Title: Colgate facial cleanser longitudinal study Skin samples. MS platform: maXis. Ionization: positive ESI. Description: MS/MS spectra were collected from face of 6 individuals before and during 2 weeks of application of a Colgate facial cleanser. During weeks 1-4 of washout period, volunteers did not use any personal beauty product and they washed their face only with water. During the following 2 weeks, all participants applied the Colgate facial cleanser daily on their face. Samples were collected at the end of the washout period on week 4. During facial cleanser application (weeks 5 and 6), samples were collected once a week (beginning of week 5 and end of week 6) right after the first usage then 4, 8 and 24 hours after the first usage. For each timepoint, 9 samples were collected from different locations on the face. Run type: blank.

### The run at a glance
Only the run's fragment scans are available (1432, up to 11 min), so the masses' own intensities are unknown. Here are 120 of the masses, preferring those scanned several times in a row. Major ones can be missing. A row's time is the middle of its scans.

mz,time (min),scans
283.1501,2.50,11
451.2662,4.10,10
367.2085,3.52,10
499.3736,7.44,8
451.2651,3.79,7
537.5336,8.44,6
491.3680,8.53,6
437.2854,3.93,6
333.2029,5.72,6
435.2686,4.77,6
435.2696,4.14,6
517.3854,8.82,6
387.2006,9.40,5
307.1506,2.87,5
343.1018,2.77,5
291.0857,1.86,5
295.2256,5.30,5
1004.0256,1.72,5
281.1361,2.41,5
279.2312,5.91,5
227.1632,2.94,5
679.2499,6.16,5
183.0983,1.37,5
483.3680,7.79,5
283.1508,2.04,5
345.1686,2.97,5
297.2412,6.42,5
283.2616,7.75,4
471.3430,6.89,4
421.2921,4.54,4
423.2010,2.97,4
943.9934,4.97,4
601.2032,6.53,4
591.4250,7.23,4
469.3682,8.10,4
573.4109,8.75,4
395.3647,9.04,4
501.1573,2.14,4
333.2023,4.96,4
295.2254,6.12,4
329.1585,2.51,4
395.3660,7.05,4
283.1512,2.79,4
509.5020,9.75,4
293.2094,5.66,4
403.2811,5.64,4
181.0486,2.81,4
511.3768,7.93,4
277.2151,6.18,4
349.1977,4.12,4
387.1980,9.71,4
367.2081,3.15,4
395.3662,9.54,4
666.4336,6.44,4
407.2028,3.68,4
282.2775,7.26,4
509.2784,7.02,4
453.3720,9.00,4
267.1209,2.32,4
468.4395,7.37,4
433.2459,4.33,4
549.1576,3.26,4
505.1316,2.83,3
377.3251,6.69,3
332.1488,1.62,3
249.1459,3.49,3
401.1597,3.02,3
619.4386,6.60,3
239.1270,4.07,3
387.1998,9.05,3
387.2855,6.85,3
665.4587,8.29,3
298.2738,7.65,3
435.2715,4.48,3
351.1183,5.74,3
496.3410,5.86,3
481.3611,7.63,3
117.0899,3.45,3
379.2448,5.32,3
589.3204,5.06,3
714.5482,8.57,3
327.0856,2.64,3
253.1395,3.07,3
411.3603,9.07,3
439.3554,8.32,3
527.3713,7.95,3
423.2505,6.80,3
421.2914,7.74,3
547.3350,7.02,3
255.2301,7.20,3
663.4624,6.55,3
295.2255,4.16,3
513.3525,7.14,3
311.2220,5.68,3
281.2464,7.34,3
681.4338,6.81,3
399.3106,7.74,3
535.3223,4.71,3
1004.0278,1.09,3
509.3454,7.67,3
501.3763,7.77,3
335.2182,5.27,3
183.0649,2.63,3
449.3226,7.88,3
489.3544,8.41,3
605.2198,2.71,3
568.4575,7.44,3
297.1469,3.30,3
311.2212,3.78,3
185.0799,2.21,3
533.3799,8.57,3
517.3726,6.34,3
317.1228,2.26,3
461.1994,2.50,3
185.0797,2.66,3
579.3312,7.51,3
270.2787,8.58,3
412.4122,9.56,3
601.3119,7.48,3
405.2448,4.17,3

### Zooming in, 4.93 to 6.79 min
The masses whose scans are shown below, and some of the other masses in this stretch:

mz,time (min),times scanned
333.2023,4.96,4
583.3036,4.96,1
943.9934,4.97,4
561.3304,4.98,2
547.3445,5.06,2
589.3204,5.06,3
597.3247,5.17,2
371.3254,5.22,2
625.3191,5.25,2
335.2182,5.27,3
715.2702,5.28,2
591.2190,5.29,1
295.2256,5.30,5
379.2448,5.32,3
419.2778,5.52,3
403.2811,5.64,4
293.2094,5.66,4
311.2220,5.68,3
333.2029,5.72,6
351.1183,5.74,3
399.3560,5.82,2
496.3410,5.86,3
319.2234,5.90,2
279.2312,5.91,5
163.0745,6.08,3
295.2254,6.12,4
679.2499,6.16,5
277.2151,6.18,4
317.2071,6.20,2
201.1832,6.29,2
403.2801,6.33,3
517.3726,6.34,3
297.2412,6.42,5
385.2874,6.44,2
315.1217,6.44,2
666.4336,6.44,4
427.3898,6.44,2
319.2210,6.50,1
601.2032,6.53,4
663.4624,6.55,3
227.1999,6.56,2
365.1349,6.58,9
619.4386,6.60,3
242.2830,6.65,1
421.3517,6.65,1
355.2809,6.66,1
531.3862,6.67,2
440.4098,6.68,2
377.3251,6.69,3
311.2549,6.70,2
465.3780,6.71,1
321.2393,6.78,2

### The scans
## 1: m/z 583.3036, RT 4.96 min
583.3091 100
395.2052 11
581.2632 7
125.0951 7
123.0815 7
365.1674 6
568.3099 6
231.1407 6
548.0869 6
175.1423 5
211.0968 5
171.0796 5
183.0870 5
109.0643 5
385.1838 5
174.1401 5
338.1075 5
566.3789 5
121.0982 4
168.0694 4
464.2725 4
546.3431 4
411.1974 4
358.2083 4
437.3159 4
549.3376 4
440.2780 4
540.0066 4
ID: Best ion formula, uncertain: C28H48NaO11+.
Peak assignments:
109.0643 C7H9O+
123.0815 C8H11O+
125.0951 C8H13O+
171.0796 C12H11O+
183.0870 C6H15O6+
211.0968 C11H15O4+
583.3091 C28H48NaO11+ precursor

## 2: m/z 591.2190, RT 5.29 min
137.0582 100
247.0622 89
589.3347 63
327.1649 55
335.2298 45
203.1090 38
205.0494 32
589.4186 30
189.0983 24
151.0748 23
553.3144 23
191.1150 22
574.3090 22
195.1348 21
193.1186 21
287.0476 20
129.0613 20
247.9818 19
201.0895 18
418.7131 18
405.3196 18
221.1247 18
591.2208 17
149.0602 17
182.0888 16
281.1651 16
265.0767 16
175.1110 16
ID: Best ion formula, uncertain: C31H36NaO10+.

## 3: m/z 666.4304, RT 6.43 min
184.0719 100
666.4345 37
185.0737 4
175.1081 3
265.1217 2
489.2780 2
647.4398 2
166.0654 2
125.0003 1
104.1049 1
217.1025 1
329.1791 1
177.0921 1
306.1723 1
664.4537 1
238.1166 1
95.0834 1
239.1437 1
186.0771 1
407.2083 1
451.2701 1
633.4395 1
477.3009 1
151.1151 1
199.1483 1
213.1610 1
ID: Likely the lipid PC 25:1;O2 (C33H64NO10P, [M+H]+).
Peak assignments:
184.0719 C5H15NO4P+
666.4345 C33H65NO10P+ precursor

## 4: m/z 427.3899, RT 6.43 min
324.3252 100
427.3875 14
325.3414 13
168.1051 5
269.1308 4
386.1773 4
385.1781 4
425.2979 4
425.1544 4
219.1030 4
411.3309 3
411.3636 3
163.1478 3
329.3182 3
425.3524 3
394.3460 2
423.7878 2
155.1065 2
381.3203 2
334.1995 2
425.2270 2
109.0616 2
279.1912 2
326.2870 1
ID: [M+H]+ of C25H50N2O3; a weak lead is carboxymethyl-dimethyl-[3-(octadecanoylamino)propyl]azanium, CCCCCCCCCCCCCCCCCC(=O)NCCC[N+](C)(C)CC(=O)[O-] or something close to it. This scan alone may not settle the call.
Peak assignments:
324.3252 C21H42NO+
427.3875 C25H51N2O3+ precursor

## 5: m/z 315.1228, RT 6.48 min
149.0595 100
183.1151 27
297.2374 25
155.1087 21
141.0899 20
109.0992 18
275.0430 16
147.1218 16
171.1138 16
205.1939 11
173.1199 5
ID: C18H19O5+; most likely C18H18O5 as [M+H]+. No structure assigned.
Structure candidates for C18H18O5 [M+H]+, most likely first:
Diethylene glycol dibenzoate, O=C(OCCOCCOC(=O)c1ccccc1)c1ccccc1 (0.12)
other (0.88)
Peak assignments:
141.0899 C8H13O2+
149.0595 C9H9O2+
183.1151 C14H15+

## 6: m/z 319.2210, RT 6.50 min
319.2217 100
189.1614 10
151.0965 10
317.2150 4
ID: Best ion formula, uncertain: C18H32NaO3+. This scan alone may not settle the call.

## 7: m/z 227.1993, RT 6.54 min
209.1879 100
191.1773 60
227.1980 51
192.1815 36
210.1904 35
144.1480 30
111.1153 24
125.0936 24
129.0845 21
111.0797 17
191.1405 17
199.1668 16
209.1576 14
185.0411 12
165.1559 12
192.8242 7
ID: Precursor loses H2O to 209.1879, C2H4 to 199.1668, 2 H2O to 191.1773. Fragments with one fitting formula: 111.1153 C8H15+.

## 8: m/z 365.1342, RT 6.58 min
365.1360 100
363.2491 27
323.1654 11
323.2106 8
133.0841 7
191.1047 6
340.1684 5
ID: Best ion formula, uncertain: C20H22NaO5+. Another ion of the same compound would help confirm this.

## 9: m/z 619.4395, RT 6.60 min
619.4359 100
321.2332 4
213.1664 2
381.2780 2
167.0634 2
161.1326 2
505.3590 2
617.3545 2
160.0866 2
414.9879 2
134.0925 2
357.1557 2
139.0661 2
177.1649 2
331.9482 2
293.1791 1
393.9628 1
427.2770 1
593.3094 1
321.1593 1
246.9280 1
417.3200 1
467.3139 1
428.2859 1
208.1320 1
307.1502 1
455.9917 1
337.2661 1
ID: Best ion formula, uncertain: C31H64NaO10+. Another ion of the same compound would help confirm this.

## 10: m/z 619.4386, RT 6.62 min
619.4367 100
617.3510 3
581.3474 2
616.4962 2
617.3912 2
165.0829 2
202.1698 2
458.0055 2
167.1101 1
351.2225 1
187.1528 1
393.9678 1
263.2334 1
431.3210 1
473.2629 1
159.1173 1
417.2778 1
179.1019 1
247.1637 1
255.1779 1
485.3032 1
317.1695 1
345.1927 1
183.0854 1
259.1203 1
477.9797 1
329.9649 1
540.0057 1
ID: Best ion formula, uncertain: C31H64NaO10+. Another ion of the same compound would help confirm this.

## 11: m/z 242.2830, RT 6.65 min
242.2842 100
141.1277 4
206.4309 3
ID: Best ion formula, uncertain: C16H36N+. This scan alone may not settle the call.

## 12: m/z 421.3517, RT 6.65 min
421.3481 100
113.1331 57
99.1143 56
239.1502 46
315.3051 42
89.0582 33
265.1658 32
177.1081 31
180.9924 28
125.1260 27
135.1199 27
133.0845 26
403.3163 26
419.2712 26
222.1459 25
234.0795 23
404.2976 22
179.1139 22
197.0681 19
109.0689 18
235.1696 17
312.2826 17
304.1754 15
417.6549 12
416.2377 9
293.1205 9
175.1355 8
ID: Best ion formula, uncertain: C23H49O6+. Much of the strong signal is not assigned to this ion.

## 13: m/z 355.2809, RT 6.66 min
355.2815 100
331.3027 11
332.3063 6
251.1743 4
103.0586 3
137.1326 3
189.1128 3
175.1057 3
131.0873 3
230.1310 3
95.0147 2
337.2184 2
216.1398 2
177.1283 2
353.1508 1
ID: Best ion formula, uncertain: C21H39O4+. This scan alone may not settle the call.

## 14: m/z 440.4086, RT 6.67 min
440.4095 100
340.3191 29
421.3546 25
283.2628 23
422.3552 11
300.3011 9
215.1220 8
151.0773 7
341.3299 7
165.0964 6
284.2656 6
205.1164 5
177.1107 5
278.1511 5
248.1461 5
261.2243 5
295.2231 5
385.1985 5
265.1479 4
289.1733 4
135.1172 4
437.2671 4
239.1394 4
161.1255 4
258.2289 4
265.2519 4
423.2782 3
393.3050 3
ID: Best ion formula, uncertain: C27H54NO3+.

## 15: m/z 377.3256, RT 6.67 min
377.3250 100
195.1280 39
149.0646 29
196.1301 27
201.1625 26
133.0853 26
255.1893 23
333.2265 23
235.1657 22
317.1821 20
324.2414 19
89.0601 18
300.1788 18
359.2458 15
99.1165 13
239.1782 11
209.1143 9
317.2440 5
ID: Ion formula C21H45O5+; adduct and structure open. This scan alone may not settle the call. Much of the strong signal is not assigned to this ion.

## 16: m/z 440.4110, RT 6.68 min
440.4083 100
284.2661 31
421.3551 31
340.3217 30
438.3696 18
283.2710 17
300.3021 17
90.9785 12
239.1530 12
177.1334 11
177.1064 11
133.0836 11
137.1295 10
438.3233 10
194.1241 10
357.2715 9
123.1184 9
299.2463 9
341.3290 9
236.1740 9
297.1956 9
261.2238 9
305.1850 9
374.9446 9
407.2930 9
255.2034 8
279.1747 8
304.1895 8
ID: Best ion formula, uncertain: C27H54NO3+. This scan alone may not settle the call.

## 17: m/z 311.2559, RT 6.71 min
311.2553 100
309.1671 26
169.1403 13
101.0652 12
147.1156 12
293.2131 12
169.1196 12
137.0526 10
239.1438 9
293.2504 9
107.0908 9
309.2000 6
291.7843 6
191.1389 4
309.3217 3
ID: Best ion formula, uncertain: C19H35O3+. This scan alone may not settle the call.

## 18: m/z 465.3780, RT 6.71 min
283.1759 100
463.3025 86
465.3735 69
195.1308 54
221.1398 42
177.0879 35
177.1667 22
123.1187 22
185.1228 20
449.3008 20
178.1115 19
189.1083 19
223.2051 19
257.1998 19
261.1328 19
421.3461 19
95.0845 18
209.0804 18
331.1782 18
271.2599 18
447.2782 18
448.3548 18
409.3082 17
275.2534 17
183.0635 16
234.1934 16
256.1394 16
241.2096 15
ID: Best ion formula, uncertain: C25H53O7+. This scan alone may not settle the call. Much of the strong signal is not assigned to this ion.

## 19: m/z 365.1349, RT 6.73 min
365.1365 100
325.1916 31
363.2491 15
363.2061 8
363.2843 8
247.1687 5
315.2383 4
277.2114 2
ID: Best ion formula, uncertain: C20H22NaO5+. Another ion of the same compound would help confirm this.

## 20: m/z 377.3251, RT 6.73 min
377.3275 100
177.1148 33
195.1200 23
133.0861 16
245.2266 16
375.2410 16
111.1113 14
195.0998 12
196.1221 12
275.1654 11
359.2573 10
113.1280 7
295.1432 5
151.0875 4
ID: C21H45O5+; most likely C21H44O5 as [M+H]+. No structure assigned.

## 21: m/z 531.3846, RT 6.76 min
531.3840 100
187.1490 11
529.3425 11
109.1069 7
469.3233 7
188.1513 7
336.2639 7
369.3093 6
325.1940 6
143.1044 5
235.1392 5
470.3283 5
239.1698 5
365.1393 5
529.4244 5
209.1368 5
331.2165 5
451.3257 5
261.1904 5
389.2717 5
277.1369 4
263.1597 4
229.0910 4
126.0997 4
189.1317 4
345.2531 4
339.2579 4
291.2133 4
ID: Best ion formula, uncertain: C27H56NaO8+. Another ion of the same compound would help confirm this.

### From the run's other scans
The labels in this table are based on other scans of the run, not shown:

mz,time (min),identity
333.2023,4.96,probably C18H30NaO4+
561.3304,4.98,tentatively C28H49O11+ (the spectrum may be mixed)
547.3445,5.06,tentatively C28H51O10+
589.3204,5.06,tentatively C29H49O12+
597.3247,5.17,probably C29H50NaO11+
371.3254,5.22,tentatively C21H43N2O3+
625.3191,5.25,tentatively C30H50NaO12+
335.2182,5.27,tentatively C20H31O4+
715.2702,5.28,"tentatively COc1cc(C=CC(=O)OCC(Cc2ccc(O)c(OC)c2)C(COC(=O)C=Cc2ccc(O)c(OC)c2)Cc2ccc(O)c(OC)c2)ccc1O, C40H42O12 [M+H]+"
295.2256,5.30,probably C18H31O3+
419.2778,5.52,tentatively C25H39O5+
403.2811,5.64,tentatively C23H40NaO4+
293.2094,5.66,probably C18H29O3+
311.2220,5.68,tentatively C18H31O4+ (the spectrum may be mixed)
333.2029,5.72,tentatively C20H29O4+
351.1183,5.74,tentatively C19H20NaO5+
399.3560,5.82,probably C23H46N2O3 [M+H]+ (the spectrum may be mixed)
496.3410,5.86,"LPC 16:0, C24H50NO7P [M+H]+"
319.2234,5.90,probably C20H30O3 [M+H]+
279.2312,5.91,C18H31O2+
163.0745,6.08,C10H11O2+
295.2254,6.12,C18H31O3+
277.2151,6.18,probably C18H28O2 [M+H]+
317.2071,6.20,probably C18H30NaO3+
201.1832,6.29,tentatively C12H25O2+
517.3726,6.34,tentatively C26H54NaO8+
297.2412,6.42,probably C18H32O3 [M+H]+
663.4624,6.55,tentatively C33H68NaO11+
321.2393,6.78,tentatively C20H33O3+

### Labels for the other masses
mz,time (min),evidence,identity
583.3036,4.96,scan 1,tentatively C28H48NaO11+
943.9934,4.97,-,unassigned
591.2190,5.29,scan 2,tentatively C31H36NaO10+
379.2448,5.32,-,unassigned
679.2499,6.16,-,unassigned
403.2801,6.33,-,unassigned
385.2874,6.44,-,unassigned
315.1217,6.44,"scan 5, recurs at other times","probably C18H18O5 [M+H]+ (perhaps background, or a peak's tail)"
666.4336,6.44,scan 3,"likely PC 25:1;O2, C33H64NO10P [M+H]+"
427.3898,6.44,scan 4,"tentatively carboxymethyl-dimethyl-[3-(octadecanoylamino)propyl]azanium or an isomer, C25H50N2O3 [M+H]+, usually a lab contaminant"
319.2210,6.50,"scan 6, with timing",probably [M+Na]+ of the molecule that gives 297.2412 (C18H32O3)
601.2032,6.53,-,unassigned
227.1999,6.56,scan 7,unassigned
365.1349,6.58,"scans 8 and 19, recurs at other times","tentatively C20H22NaO5+ (perhaps background, or a peak's tail)"
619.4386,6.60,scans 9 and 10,tentatively C31H64NaO10+
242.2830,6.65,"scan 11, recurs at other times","tentatively C16H36N+ (perhaps background, or a peak's tail)"
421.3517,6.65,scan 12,tentatively C23H49O6+ (the spectrum may be mixed)
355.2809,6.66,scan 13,tentatively C21H39O4+
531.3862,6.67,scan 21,tentatively C27H56NaO8+
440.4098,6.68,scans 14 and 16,tentatively C27H54NO3+
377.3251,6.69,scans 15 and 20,probably C21H44O5 [M+H]+
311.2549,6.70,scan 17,tentatively C19H35O3+
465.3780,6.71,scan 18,tentatively C25H53O7+ (the spectrum may be mixed)

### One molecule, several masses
- At 6.42 min, 2 masses probably come from one molecule, C18H32O3: 297.2412 [M+H]+ and 319.2210 [M+Na]+.